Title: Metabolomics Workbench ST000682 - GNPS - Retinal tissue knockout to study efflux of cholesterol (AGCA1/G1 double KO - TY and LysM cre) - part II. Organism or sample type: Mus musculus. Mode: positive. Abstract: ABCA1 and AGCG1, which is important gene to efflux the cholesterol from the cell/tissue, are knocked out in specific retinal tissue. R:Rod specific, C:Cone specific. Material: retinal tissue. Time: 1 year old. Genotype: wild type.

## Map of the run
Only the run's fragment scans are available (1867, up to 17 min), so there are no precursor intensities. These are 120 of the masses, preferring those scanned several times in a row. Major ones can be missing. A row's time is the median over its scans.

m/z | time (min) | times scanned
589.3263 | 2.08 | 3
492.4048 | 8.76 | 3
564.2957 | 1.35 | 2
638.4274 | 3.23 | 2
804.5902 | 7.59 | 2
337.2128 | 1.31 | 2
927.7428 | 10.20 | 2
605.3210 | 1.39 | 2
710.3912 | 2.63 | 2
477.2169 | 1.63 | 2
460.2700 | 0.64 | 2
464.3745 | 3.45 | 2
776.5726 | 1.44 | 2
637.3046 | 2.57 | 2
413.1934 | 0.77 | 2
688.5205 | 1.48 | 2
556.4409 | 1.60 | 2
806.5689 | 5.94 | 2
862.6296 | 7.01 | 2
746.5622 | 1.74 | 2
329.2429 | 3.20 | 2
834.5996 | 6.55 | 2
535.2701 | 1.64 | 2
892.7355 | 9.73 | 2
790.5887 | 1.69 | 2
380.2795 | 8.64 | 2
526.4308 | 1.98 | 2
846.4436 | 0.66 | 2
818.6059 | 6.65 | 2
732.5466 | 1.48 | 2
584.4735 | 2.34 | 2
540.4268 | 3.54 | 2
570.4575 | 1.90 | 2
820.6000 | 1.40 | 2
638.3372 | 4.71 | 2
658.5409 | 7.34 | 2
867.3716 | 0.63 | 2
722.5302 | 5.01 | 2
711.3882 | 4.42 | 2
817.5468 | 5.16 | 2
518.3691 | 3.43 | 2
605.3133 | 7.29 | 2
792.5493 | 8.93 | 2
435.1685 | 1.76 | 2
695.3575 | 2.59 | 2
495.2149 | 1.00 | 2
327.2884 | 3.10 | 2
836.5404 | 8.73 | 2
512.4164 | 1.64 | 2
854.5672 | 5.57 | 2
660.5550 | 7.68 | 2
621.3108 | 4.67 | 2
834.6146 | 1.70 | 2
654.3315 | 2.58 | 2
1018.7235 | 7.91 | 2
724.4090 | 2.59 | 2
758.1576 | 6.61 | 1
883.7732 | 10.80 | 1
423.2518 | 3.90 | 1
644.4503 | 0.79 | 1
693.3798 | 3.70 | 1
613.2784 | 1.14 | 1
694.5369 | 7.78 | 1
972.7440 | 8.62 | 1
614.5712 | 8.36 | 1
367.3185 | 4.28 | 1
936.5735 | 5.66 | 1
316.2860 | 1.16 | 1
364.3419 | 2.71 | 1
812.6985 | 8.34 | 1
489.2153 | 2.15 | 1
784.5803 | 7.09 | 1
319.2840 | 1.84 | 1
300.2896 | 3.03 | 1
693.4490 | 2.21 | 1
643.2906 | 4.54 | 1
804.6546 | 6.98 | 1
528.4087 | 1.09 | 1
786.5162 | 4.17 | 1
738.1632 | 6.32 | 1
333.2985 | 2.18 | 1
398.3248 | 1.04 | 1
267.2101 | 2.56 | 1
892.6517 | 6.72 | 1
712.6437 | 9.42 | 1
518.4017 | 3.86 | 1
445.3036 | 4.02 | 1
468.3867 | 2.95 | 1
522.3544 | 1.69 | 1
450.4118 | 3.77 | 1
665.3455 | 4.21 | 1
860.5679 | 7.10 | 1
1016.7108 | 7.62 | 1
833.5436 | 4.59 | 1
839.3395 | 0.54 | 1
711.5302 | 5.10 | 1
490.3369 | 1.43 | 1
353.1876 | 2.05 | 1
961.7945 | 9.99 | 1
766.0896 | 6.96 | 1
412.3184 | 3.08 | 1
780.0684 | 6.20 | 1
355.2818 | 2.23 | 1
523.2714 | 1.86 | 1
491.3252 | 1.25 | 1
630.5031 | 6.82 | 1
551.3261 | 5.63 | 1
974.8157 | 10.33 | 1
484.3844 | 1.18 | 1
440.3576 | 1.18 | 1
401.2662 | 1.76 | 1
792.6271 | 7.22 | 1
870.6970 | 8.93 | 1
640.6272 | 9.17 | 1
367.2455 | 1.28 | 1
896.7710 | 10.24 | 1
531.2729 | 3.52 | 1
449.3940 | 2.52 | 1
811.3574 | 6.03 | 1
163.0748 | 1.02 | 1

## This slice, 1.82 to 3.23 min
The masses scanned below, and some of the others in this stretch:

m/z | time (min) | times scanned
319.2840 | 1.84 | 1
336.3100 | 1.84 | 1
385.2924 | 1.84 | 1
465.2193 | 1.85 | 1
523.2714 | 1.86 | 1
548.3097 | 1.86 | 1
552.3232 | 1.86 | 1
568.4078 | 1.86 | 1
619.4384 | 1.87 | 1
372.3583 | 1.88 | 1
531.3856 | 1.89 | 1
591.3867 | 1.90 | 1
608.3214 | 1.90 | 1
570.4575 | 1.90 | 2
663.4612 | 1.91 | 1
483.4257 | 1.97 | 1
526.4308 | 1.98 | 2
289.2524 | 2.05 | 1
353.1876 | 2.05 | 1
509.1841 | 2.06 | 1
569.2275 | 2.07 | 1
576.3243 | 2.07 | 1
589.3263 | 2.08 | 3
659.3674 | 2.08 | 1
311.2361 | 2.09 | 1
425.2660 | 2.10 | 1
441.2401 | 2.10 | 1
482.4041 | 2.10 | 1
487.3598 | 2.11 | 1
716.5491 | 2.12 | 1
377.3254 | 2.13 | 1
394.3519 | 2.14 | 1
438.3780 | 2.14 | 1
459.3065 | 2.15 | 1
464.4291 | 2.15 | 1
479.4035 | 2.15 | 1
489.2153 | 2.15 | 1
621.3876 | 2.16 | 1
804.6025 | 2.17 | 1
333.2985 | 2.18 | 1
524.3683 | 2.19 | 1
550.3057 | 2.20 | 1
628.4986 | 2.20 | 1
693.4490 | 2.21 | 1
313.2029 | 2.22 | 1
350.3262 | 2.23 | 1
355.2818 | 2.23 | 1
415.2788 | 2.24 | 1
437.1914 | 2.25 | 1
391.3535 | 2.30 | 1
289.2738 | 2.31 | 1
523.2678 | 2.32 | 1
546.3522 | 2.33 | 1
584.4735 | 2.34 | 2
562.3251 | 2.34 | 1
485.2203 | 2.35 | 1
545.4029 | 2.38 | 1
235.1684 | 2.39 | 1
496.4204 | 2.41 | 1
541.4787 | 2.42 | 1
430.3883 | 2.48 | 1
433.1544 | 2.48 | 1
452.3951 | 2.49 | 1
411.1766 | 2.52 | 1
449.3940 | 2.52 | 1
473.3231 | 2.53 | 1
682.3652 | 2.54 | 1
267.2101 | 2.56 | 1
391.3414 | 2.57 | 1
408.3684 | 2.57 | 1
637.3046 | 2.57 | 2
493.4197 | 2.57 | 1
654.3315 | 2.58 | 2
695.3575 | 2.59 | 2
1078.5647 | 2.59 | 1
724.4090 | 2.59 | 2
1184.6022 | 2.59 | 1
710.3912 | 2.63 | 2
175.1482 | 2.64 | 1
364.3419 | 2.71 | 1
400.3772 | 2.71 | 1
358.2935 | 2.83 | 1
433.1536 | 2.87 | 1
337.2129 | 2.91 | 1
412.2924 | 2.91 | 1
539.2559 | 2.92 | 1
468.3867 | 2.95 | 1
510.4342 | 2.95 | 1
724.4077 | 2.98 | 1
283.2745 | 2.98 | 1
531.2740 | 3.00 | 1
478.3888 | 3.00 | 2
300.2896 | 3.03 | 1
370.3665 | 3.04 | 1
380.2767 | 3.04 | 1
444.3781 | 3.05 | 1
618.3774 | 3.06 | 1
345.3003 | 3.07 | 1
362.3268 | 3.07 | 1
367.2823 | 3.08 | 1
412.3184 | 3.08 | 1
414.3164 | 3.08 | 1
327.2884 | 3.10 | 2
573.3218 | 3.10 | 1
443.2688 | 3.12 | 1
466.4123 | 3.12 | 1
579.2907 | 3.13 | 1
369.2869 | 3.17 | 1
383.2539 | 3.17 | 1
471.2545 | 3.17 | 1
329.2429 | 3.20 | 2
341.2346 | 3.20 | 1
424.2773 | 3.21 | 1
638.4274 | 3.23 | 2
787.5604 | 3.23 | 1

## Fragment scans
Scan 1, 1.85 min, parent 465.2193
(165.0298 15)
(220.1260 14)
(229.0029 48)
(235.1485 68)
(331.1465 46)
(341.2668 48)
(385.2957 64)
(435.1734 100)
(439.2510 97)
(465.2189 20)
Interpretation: No confident formula. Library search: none.

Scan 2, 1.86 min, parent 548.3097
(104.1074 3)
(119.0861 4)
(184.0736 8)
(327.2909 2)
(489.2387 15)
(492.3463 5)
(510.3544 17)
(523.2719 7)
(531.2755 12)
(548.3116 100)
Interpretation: Losses from the precursor: C3H9N to 489.2387. Small ions: 119.0861 C9H11+, 104.1074 C5H14NO+. No confident formula. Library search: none.

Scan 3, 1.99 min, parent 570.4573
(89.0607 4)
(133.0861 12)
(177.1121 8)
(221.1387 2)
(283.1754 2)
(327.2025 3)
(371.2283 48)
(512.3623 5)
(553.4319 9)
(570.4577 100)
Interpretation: C29H64NO9+; most likely C29H60O9 as [M+NH4]+. No structure assigned.
Candidates for C29H60O9 [M+NH4]+, with the chance of each: CCCCCCCCCCCC(C)OCCOCCOCCOCCOCCOCCOCCOCCO (23%) | CCCCCCCCCCCCCOCCOCCOCCOCCOCCOCCOCCOCCO (6%) | CCCCCCC(CCCCCC)OCCOCCOCCOCCOCCOCCOCCOCCO (in silico) (3%) | something else (68%)
Peak assignments: 570.4577 C29H64NO9+ precursor | 553.4319 C29H61O9+ loss of NH3 | 371.2283 C16H35O9+ | 327.2025 C14H31O8+ | 283.1754 C12H27O7+ | 221.1387 C10H21O5+ | 177.1121 C8H17O4+ | 133.0861 C6H13O3+ | 89.0607 C4H9O2+

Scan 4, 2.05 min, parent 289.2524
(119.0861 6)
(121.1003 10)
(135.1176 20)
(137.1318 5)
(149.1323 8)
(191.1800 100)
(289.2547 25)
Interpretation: The ion is C20H33O+.
Peak assignments: 289.2547 C20H33O+ precursor | 191.1800 C14H23+ loss of C6H10O | 149.1323 C11H17+ | 137.1318 C10H17+ | 135.1176 C10H15+ | 121.1003 C9H13+ | 119.0861 C9H11+

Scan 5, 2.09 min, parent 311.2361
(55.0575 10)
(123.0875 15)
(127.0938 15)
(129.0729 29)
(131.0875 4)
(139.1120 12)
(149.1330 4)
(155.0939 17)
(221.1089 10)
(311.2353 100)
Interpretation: Tentative composition C20H32NaO+. Another ion of the same compound would help confirm this.

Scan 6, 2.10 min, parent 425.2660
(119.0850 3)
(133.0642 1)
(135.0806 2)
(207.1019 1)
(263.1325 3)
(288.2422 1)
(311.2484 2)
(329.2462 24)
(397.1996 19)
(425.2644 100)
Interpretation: A weak lead: MG 22:6, C25H38O4, [M+Na]+. Another ion of the same compound would help confirm this.
Peak assignments: 425.2644 C25H38NaO4+ precursor | 207.1019 C12H15O3+ | 135.0806 C9H11O+ | 133.0642 C9H9O+ | 119.0850 C9H11+

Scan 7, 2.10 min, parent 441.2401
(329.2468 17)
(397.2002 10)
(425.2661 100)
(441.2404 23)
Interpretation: Appears at about the same time as scan 6, and the two masses fit one molecule, C25H38O4, as [M+Na]+ there and [M+K]+ here. So this ion is probably C25H38KO4+.

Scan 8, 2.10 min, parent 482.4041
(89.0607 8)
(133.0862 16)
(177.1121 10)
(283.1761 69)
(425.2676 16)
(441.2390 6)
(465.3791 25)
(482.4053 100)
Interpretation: C25H56NO7+; most likely C25H52O7 as [M+NH4]+. No structure assigned. Likely class: Organooxygen compounds.
Candidates for C25H52O7 [M+NH4]+, with the chance of each: CCCCCCCCCCCCCOCCOCCOCCOCCOCCOCCO (22%) | CCCCCCCCCCCC(C)OCCOCCOCCOCCOCCOCCO (in silico) (10%) | something else (68%)
Peak assignments: 482.4053 C25H56NO7+ precursor | 465.3791 C25H53O7+ loss of NH3 | 283.1761 C12H27O7+

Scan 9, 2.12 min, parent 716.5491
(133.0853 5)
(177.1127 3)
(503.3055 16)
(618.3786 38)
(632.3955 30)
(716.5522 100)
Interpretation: C36H78NO12+; most likely C36H74O12 as [M+NH4]+. No structure assigned.

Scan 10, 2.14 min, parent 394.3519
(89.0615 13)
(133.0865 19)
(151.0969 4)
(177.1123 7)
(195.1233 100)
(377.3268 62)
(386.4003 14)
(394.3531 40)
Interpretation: C21H48NO5+; most likely C21H44O5 as [M+NH4]+. No structure assigned. Likely class: Organooxygen compounds.
Candidates for C21H44O5 [M+NH4]+, with the chance of each: 2-[2-[2-(2-tridecoxyethoxy)ethoxy]ethoxy]ethanol, CCCCCCCCCCCCCOCCOCCOCCOCCO (26%) | 2-[2-[2-[2-(11-methyldodecoxy)ethoxy]ethoxy]ethoxy]ethanol, CC(C)CCCCCCCCCCOCCOCCOCCOCCO (3%) | something else (71%)
Peak assignments: 394.3531 C21H48NO5+ precursor | 377.3268 C21H45O5+ loss of NH3 | 195.1233 C8H19O5+ | 151.0969 C6H15O4+

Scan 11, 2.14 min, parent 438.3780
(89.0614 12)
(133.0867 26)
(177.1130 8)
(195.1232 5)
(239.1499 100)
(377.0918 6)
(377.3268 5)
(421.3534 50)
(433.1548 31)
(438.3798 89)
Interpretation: C23H52NO6+; most likely C23H48O6 as [M+NH4]+. No structure assigned. Likely class: Organooxygen compounds.
Candidates for C23H48O6 [M+NH4]+, with the chance of each: 2-[2-[2-[2-(2-tridecoxyethoxy)ethoxy]ethoxy]ethoxy]ethanol, CCCCCCCCCCCCCOCCOCCOCCOCCOCCO (16%) | CCCCCCCCCCCC(C)OCCOCCOCCOCCOCCO (in silico) (6%) | something else (78%)
Peak assignments: 438.3798 C23H52NO6+ precursor | 421.3534 C23H49O6+ loss of NH3 | 377.3268 C21H45O5+ loss of C2H7NO | 239.1499 C10H23O6+ | 195.1232 C8H19O5+

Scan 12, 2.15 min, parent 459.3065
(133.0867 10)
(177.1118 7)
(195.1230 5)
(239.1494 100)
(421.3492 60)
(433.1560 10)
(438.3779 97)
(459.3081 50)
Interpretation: Elutes with scan 11, and together they fit one molecule, C23H48O6, as [M+NH4]+ there and [M+K]+ here. So this ion is probably C23H48KO6+.

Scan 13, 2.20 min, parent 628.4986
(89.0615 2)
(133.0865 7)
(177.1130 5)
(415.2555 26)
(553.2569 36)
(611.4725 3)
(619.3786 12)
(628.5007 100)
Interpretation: C32H70NO10+; most likely C32H66O10 as [M+NH4]+. No structure assigned.

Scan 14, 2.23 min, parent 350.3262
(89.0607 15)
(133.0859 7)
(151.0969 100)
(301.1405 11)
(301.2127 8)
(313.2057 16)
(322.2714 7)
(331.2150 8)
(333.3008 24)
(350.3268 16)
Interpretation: C19H44NO4+; most likely C19H40O4 as [M+NH4]+. No structure assigned. Likely class: Organooxygen compounds.
Candidates for C19H40O4 [M+NH4]+, with the chance of each: 2-[2-(2-tridecoxyethoxy)ethoxy]ethanol, CCCCCCCCCCCCCOCCOCCOCCO (50%) | something else (50%)
Peak assignments: 350.3268 C19H44NO4+ precursor | 333.3008 C19H41O4+ loss of NH3 | 151.0969 C6H15O4+

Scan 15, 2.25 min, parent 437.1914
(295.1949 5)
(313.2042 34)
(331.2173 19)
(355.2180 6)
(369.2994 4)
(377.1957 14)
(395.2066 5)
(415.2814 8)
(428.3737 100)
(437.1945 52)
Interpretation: The ion is C24H30NaO6+. May be an in-source fragment. Some main peaks are unassigned, so the spectrum may be mixed.

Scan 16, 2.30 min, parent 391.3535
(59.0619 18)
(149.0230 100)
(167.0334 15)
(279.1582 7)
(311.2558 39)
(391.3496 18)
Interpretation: Tentative composition C21H47N2O4+. Another ion of the same compound would help confirm this.

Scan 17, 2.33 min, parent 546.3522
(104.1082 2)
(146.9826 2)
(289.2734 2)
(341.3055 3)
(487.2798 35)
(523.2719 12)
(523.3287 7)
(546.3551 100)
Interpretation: A weak lead: LPC 18:0, C26H54NO7P, [M+Na]+.
Peak assignments: 546.3551 C26H54NNaO7P+ precursor | 487.2798 C23H45NaO7P+ loss of C3H9N | 341.3055 C21H41O3+ | 289.2734 C17H37O3+ | 146.9826 C2H5NaO4P+

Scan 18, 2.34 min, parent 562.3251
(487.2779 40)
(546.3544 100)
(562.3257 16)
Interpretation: Appears at about the same time as scan 17, and together they fit one molecule, C26H54NO7P, as [M+Na]+ there and [M+K]+ here. That would make the ion C26H54KNO7P+.

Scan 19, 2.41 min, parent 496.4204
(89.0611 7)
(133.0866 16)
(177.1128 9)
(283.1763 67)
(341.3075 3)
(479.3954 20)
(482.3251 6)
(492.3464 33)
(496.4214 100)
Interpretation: C26H58NO7+; most likely C26H54O7 as [M+NH4]+. No structure assigned. Likely class: Organooxygen compounds.
Peak assignments: 496.4214 C26H58NO7+ precursor | 479.3954 C26H55O7+ loss of NH3 | 283.1763 C12H27O7+

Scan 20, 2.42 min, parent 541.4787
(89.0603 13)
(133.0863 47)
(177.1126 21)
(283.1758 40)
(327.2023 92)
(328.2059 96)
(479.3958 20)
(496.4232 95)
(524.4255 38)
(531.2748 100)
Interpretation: Losses from the precursor: C2H7N to 496.4232. Small ions: 133.0863 C6H13O3+, 89.0603 C4H9O2+. No confident formula. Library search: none.

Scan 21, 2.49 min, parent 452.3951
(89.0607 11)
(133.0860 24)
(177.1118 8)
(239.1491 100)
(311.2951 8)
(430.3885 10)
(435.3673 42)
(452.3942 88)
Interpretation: C24H54NO6+; most likely C24H50O6 as [M+NH4]+. No structure assigned. Likely class: Organooxygen compounds.
Candidates for C24H50O6 [M+NH4]+, with the chance of each: CCCCCCCCCCCCCCOCCOCCOCCOCCOCCO (43%) | CCCCCCCCCCCCC(C)OCCOCCOCCOCCOCCO (in silico) (5%) | something else (52%)
Peak assignments: 452.3942 C24H54NO6+ precursor | 435.3673 C24H51O6+ loss of NH3 | 239.1491 C10H23O6+

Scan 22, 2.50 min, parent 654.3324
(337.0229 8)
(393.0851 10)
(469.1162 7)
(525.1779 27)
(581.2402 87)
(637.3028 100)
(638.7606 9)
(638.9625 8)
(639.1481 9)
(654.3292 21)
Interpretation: Tentatively CC(C)(C)c1ccc(OP2(=O)OCC3(CO2)COP(=O)(Oc2ccc(C(C)(C)C)cc2C(C)(C)C)OC3)c(C(C)(C)C)c1 (C33H50O8P2, [M+NH4]+).
Candidates for C33H50O8P2 [M+NH4]+, with the chance of each: CC(C)(C)c1ccc(OP2(=O)OCC3(CO2)COP(=O)(Oc2ccc(C(C)(C)C)cc2C(C)(C)C)OC3)c(C(C)(C)C)c1 (63%) | something else (37%)
Peak assignments: 654.3292 C33H54NO8P2+ precursor | 637.3028 C33H51O8P2+ loss of NH3 | 581.2402 C29H43O8P2+ loss of C4H11N | 525.1779 C25H35O8P2+ | 469.1162 C21H27O8P2+ | 393.0851 C15H23O8P2+ | 337.0229 C11H15O8P2+

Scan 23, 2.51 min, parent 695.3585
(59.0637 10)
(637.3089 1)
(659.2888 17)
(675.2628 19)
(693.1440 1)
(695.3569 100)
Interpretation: Tentative composition C35H57N2O8P2+. Another ion of the same compound would help confirm this.

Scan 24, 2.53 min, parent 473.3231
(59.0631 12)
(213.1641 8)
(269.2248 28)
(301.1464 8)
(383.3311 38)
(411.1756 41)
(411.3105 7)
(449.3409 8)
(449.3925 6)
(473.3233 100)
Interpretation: Appears at about the same time as scan 21, and the two masses fit one molecule, C24H50O6, as [M+NH4]+ there and [M+K]+ here. So this ion is probably C24H50KO6+.

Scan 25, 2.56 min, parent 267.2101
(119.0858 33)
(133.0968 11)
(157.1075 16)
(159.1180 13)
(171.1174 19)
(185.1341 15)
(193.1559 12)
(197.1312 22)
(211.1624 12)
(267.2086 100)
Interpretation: Small ions: 171.1174 C13H15+, 119.0858 C9H11+. No confident formula. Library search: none.

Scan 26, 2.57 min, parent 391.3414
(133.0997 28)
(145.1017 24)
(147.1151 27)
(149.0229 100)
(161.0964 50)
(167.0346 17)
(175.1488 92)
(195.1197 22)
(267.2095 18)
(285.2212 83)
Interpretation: The ion is C22H47O5+. Another ion of the same compound would help confirm this.

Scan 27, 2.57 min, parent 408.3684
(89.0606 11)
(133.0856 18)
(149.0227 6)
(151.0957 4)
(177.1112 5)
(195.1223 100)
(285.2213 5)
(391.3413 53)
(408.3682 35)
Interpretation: Tentatively 2-[2-[2-(2-tetradecoxyethoxy)ethoxy]ethoxy]ethanol, CCCCCCCCCCCCCCOCCOCCOCCOCCO or a related isomer (C22H46O5, [M+NH4]+). Likely class: Organooxygen compounds.
Peak assignments: 408.3682 C22H50NO5+ precursor | 391.3413 C22H47O5+ loss of NH3 | 195.1223 C8H19O5+ | 151.0957 C6H15O4+

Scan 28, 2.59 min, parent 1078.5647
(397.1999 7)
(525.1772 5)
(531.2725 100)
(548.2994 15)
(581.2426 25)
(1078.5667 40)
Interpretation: Tentative composition C66H80NO12+. Another ion of the same compound would help confirm this. Some main peaks are unassigned, so the spectrum may be mixed.

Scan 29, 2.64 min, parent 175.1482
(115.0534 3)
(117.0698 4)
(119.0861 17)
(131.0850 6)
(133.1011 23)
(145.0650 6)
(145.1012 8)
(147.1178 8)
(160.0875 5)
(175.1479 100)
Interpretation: The ion is C13H19+.
Peak assignments: 175.1479 C13H19+ precursor | 147.1178 C11H15+ loss of C2H4 | 145.1012 C11H13+ loss of C2H6 | 133.1011 C10H13+ loss of C3H6 | 131.0850 C10H11+ loss of C3H8 | 119.0861 C9H11+ loss of C4H8 | 117.0698 C9H9+ loss of C4H10

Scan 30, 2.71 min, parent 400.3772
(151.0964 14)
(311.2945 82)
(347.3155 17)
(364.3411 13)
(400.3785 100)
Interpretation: Tentative composition C24H50NO3+.
Candidates for C24H50NO3 [M]+, with the chance of each: 2-hydroxyethyl-dimethyl-(2-octadecanoyloxyethyl)azanium, CCCCCCCCCCCCCCCCCC(=O)OCC[N+](C)(C)CCO (17%) | something else (83%)
Peak assignments: 400.3785 C24H50NO3+ precursor | 311.2945 C20H39O2+ loss of C4H11NO

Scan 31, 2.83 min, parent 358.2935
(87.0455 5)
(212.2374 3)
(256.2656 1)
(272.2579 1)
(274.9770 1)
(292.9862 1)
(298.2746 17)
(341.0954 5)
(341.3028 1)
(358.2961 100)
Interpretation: The ion is C20H40NO4+.
Peak assignments: 358.2961 C20H40NO4+ precursor | 298.2746 C18H36NO2+ loss of C2H4O2 | 272.2579 C16H34NO2+ loss of C4H6O2 | 212.2374 C14H30N+

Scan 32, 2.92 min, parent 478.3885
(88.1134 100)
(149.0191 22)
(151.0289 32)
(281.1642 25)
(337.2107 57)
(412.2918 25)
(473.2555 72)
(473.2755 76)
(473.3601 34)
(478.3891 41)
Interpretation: Tentative composition C29H52NO4+. This scan alone may not settle the call. Some main peaks are unassigned, so the spectrum may be mixed.

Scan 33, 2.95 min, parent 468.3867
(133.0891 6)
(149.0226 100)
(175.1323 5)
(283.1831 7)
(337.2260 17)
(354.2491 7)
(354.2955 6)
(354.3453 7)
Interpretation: Tentative composition C24H54NO7+. This scan alone may not settle the call.

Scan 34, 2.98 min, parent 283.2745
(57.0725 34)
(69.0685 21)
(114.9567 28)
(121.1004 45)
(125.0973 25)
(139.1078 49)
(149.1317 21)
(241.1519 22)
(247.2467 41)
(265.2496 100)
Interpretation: No confident formula. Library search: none.

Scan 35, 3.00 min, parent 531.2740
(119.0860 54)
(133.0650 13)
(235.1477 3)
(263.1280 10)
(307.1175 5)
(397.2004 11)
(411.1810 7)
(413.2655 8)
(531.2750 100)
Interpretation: Tentative composition C33H39O6+. Another ion of the same compound would help confirm this.
Peak assignments: 531.2750 C33H39O6+ precursor | 411.1810 C24H27O6+ | 397.2004 C24H29O5+ | 307.1175 C16H19O6+ | 263.1280 C15H19O4+ | 235.1477 C18H19+ | 133.0650 C9H9O+ | 119.0860 C9H11+

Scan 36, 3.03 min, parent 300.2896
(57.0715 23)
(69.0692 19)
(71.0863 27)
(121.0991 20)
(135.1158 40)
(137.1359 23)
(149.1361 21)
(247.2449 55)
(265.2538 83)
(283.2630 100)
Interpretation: Tentative composition C18H38NO2+. Another ion of the same compound would help confirm this.

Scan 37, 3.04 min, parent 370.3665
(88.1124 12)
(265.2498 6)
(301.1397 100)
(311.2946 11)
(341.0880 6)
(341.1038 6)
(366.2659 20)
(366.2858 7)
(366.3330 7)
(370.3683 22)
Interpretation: Tentative composition C23H48NO2+. Some main peaks are unassigned, so the spectrum may be mixed.

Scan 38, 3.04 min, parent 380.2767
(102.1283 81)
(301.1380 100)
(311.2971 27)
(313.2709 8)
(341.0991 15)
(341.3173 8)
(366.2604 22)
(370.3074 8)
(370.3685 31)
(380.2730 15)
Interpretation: Tentative composition C22H38NO4+. This scan alone may not settle the call. Some main peaks are unassigned, so the spectrum may be mixed.

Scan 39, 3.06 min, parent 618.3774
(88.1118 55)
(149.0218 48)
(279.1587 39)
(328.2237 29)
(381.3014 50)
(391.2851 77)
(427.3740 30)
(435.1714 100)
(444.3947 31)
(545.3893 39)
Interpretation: Small ions: 88.1118 C5H14N+. No confident formula. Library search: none.

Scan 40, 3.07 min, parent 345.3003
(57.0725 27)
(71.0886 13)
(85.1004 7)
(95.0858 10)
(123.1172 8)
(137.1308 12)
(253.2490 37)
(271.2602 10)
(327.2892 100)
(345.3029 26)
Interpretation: A weak lead: MG 17:0, C20H40O4, [M+H]+. This scan alone may not settle the call.
Peak assignments: 345.3029 C20H41O4+ precursor | 327.2892 C20H39O3+ loss of H2O | 123.1172 C9H15+ | 95.0858 C7H11+ | 85.1004 C6H13+

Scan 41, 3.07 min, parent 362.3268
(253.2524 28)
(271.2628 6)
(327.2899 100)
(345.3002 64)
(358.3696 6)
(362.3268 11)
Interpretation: Comes out with scan 40, and together they fit one molecule, C20H40O4, as [M+H]+ there and [M+NH4]+ here. Probably MG 17:0, C20H40O4, as [M+NH4]+.
Peak assignments: 362.3268 C20H44NO4+ precursor | 345.3002 C20H41O4+ loss of NH3 | 327.2899 C20H39O3+ loss of H2O + NH3 | 271.2628 C17H35O2+ loss of C3H9NO2 | 253.2524 C17H33O+

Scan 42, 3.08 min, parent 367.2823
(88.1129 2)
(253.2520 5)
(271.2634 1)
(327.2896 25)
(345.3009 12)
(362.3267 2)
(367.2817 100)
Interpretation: Comes out with scan 41, and together they fit one molecule, C20H40O4, as [M+NH4]+ there and [M+Na]+ here. That would make the ion C20H40NaO4+.
Peak assignments: 367.2817 C20H40NaO4+ precursor | 327.2896 C20H39O3+ loss of HNaO | 271.2634 C17H35O2+ loss of C3H5NaO2 | 253.2520 C17H33O+

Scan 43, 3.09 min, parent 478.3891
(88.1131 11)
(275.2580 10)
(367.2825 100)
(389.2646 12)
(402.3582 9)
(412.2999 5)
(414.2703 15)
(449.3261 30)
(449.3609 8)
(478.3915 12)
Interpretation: Tentative composition C29H52NO4+. This scan alone may not settle the call.
Peak assignments: 478.3915 C29H52NO4+ precursor | 449.3609 C28H49O4+ loss of CH3N | 402.3582 C23H48NO4+ loss of C6H4 | 367.2825 C22H39O4+ | 275.2580 C16H35O3+ | 88.1131 C5H14N+

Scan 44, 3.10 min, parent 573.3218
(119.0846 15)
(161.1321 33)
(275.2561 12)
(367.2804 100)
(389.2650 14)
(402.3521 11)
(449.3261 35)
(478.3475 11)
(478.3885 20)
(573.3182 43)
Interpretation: Small ions: 161.1321 C12H17+. No confident formula. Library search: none.

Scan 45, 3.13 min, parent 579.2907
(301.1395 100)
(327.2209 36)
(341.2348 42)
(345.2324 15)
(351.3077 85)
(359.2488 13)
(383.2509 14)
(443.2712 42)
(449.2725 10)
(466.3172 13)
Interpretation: Tentative composition C32H44NaO8+. This scan alone may not settle the call.

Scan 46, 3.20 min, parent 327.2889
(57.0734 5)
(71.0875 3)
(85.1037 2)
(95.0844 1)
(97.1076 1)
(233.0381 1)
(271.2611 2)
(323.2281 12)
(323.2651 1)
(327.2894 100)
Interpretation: Elutes with scan 41, and together they fit one molecule, C20H40O4, as [M+NH4]+ there and [M+H-H2O]+ here. That would make the ion C20H39O3+.

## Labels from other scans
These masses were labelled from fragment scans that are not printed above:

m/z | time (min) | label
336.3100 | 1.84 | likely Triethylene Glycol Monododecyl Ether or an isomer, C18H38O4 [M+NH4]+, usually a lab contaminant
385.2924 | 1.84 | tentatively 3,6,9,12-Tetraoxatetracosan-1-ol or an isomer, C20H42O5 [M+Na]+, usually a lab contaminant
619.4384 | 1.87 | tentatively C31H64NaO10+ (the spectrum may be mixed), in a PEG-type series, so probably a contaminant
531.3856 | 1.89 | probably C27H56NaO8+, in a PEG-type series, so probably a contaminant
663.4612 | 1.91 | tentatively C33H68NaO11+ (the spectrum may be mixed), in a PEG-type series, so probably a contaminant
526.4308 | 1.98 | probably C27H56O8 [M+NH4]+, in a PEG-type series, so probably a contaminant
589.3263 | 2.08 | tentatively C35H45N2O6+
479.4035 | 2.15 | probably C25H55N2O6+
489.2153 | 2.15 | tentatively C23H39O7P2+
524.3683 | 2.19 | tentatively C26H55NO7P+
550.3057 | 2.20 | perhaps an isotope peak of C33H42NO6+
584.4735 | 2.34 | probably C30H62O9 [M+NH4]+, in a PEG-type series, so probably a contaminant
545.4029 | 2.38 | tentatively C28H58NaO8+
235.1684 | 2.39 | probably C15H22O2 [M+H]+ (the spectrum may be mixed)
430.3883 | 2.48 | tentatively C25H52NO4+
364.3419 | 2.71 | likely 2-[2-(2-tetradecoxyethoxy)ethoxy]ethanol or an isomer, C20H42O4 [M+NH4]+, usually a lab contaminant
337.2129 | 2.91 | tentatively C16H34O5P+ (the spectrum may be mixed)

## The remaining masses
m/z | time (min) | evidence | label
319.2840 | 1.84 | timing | probably [M+H]+ of the molecule that gives 336.3100 (likely Triethylene Glycol Monododecyl Ether or an isomer), usually a lab contaminant
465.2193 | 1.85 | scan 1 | unknown
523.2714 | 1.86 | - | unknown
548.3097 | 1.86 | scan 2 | unknown
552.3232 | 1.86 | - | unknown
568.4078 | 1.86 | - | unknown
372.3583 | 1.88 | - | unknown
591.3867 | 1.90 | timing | probably [M+K]+ of the molecule that gives 570.4575 (C29H60O9), in a PEG-type series, so probably a contaminant
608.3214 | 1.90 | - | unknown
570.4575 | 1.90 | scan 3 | probably C29H60O9 [M+NH4]+, in a PEG-type series, so probably a contaminant
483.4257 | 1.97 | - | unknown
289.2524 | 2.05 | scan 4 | C20H33O+
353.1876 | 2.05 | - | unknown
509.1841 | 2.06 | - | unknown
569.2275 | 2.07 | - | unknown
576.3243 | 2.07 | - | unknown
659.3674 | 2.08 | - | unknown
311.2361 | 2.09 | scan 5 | tentatively C20H32NaO+
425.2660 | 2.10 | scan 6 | tentatively MG 22:6, C25H38O4 [M+Na]+
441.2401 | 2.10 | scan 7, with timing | probably [M+K]+ of the molecule that gives 425.2660 (tentatively MG 22:6)
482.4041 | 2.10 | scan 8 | probably C25H52O7 [M+NH4]+, in a PEG-type series, so probably a contaminant
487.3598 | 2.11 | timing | probably [M+Na]+ of the molecule that gives 482.4041 (C25H52O7), in a PEG-type series, so probably a contaminant
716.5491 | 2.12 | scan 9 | probably C36H74O12 [M+NH4]+, in a PEG-type series, so probably a contaminant
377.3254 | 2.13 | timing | probably [M+H]+ of the molecule that gives 394.3519 (C21H44O5), in a PEG-type series, so probably a contaminant
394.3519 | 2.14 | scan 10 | probably C21H44O5 [M+NH4]+, in a PEG-type series, so probably a contaminant
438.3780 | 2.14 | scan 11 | probably C23H48O6 [M+NH4]+, in a PEG-type series, so probably a contaminant
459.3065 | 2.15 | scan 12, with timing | probably [M+K]+ of the molecule that gives 438.3780 (C23H48O6), in a PEG-type series, so probably a contaminant
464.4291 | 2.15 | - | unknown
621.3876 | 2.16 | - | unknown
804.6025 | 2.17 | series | probably an ethoxylated polymer, one of a series with steps of C2H4O
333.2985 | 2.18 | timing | probably [M+H]+ of the molecule that gives 350.3262 (C19H40O4), in a PEG-type series, so probably a contaminant
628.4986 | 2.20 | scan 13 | probably C32H66O10 [M+NH4]+, in a PEG-type series, so probably a contaminant
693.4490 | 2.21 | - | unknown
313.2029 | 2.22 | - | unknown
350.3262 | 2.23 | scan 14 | probably C19H40O4 [M+NH4]+, in a PEG-type series, so probably a contaminant
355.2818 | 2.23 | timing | probably [M+Na]+ of the molecule that gives 350.3262 (C19H40O4), in a PEG-type series, so probably a contaminant
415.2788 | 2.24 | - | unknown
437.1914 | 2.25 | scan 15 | probably C24H30NaO6+ (the spectrum may be mixed)
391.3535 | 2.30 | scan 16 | tentatively C21H47N2O4+
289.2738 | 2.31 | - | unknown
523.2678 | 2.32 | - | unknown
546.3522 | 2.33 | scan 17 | tentatively LPC 18:0, C26H54NO7P [M+Na]+
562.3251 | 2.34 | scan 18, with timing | probably [M+K]+ of the molecule that gives 546.3522 (tentatively LPC 18:0)
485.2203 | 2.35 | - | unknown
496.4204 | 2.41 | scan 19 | probably C26H54O7 [M+NH4]+, in a PEG-type series, so probably a contaminant
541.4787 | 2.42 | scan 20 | unknown
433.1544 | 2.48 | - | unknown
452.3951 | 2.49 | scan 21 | probably C24H50O6 [M+NH4]+, in a PEG-type series, so probably a contaminant
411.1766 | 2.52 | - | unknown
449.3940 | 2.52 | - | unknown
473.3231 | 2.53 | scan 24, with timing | probably [M+K]+ of the molecule that gives 452.3951 (C24H50O6), in a PEG-type series, so probably a contaminant
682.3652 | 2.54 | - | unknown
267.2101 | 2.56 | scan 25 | unknown
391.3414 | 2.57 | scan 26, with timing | probably [M+H]+ of the molecule that gives 408.3684 (C22H46O5), usually a lab contaminant
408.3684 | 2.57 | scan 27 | tentatively 2-[2-[2-(2-tetradecoxyethoxy)ethoxy]ethoxy]ethanol or an isomer, C22H46O5 [M+NH4]+, usually a lab contaminant
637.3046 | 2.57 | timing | probably [M+H]+ of the molecule that gives 654.3315 (C33H50O8P2), usually a lab contaminant
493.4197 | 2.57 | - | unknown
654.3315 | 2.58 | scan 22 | tentatively CC(C)(C)c1ccc(OP2(=O)OCC3(CO2)COP(=O)(Oc2ccc(C(C)(C)C)cc2C(C)(C)C)OC3)c(C(C)(C)C)c1, C33H50O8P2 [M+NH4]+, usually a lab contaminant
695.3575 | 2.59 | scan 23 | tentatively C35H57N2O8P2+
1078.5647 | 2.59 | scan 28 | tentatively C66H80NO12+ (the spectrum may be mixed)
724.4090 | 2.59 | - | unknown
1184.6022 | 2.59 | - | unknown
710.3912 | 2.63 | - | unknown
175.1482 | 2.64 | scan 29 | C13H19+
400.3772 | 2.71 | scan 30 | tentatively C24H50NO3+
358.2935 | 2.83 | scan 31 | C20H40NO4+
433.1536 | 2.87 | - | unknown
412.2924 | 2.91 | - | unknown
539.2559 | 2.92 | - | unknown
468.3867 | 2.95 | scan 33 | tentatively C24H54NO7+
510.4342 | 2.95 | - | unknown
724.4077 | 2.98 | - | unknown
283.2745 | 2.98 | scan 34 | unknown
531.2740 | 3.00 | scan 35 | tentatively C33H39O6+
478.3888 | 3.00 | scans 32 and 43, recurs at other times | tentatively C29H52NO4+ (the spectrum may be mixed) (perhaps background, or a peak's tail)
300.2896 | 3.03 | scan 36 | tentatively C18H38NO2+
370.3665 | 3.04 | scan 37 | tentatively C23H48NO2+ (the spectrum may be mixed)
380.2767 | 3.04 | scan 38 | tentatively C22H38NO4+ (the spectrum may be mixed)
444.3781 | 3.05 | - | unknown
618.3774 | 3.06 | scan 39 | unknown
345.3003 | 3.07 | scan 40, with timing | probably [M+H]+ of the molecule that gives 362.3268 (likely MG 17:0)
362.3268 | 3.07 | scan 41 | likely MG 17:0, C20H40O4 [M+NH4]+
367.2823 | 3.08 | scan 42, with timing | probably [M+Na]+ of the molecule that gives 362.3268 (likely MG 17:0)
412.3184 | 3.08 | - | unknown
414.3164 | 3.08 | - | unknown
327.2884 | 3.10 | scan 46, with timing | probably [M+H-H2O]+ of the molecule that gives 362.3268 (likely MG 17:0)
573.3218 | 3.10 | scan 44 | unknown
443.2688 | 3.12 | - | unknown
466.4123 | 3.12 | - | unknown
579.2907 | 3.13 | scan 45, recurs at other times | tentatively C32H44NaO8+ (perhaps background, or a peak's tail)
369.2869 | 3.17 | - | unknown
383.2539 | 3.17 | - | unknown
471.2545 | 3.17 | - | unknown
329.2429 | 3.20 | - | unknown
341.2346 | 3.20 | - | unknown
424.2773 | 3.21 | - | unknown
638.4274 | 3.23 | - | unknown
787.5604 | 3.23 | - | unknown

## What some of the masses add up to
- At 1.84 min, 2 masses probably come from one molecule, likely Triethylene Glycol Monododecyl Ether or an isomer (C18H38O4), usually a lab contaminant: 336.3100 [M+NH4]+ and 319.2840 [M+H]+.
- At 1.90 min, 2 masses probably come from one molecule, C29H60O9, in a PEG-type series, so probably a contaminant: 570.4575 [M+NH4]+ and 591.3867 [M+K]+.
- At 2.10 min, 2 masses probably come from one molecule, tentatively MG 22:6 (C25H38O4): 425.2660 [M+Na]+ and 441.2401 [M+K]+.
- At 2.10 min, 2 masses probably come from one molecule, C25H52O7, in a PEG-type series, so probably a contaminant: 482.4041 [M+NH4]+ and 487.3598 [M+Na]+.
- At 2.14 min, 2 masses probably come from one molecule, C21H44O5, in a PEG-type series, so probably a contaminant: 394.3519 [M+NH4]+ and 377.3254 [M+H]+.
- At 2.14 min, 2 masses probably come from one molecule, C23H48O6, in a PEG-type series, so probably a contaminant: 438.3780 [M+NH4]+ and 459.3065 [M+K]+.
- At 2.23 min, 3 masses probably come from one molecule, C19H40O4, in a PEG-type series, so probably a contaminant: 350.3262 [M+NH4]+, 333.2985 [M+H]+ and 355.2818 [M+Na]+.
- At 2.33 min, 2 masses probably come from one molecule, tentatively LPC 18:0 (C26H54NO7P): 546.3522 [M+Na]+ and 562.3251 [M+K]+.
- At 2.49 min, 2 masses probably come from one molecule, C24H50O6, in a PEG-type series, so probably a contaminant: 452.3951 [M+NH4]+ and 473.3231 [M+K]+.
- At 2.57 min, 2 masses probably come from one molecule, tentatively 2-[2-[2-(2-tetradecoxyethoxy)ethoxy]ethoxy]ethanol or an isomer (C22H46O5), usually a lab contaminant: 408.3684 [M+NH4]+ and 391.3414 [M+H]+.
- At 2.58 min, 2 masses probably come from one molecule, tentatively CC(C)(C)c1ccc(OP2(=O)OCC3(CO2)COP(=O)(Oc2ccc(C(C)(C)C)cc2C(C)(C)C)OC3)c(C(C)(C)C)c1 (C33H50O8P2), usually a lab contaminant: 654.3315 [M+NH4]+ and 637.3046 [M+H]+.
- At 3.07 min, 4 masses probably come from one molecule, likely MG 17:0 (C20H40O4): 362.3268 [M+NH4]+, 345.3003 [M+H]+, 367.2823 [M+Na]+ and 327.2884 [M+H-H2O]+.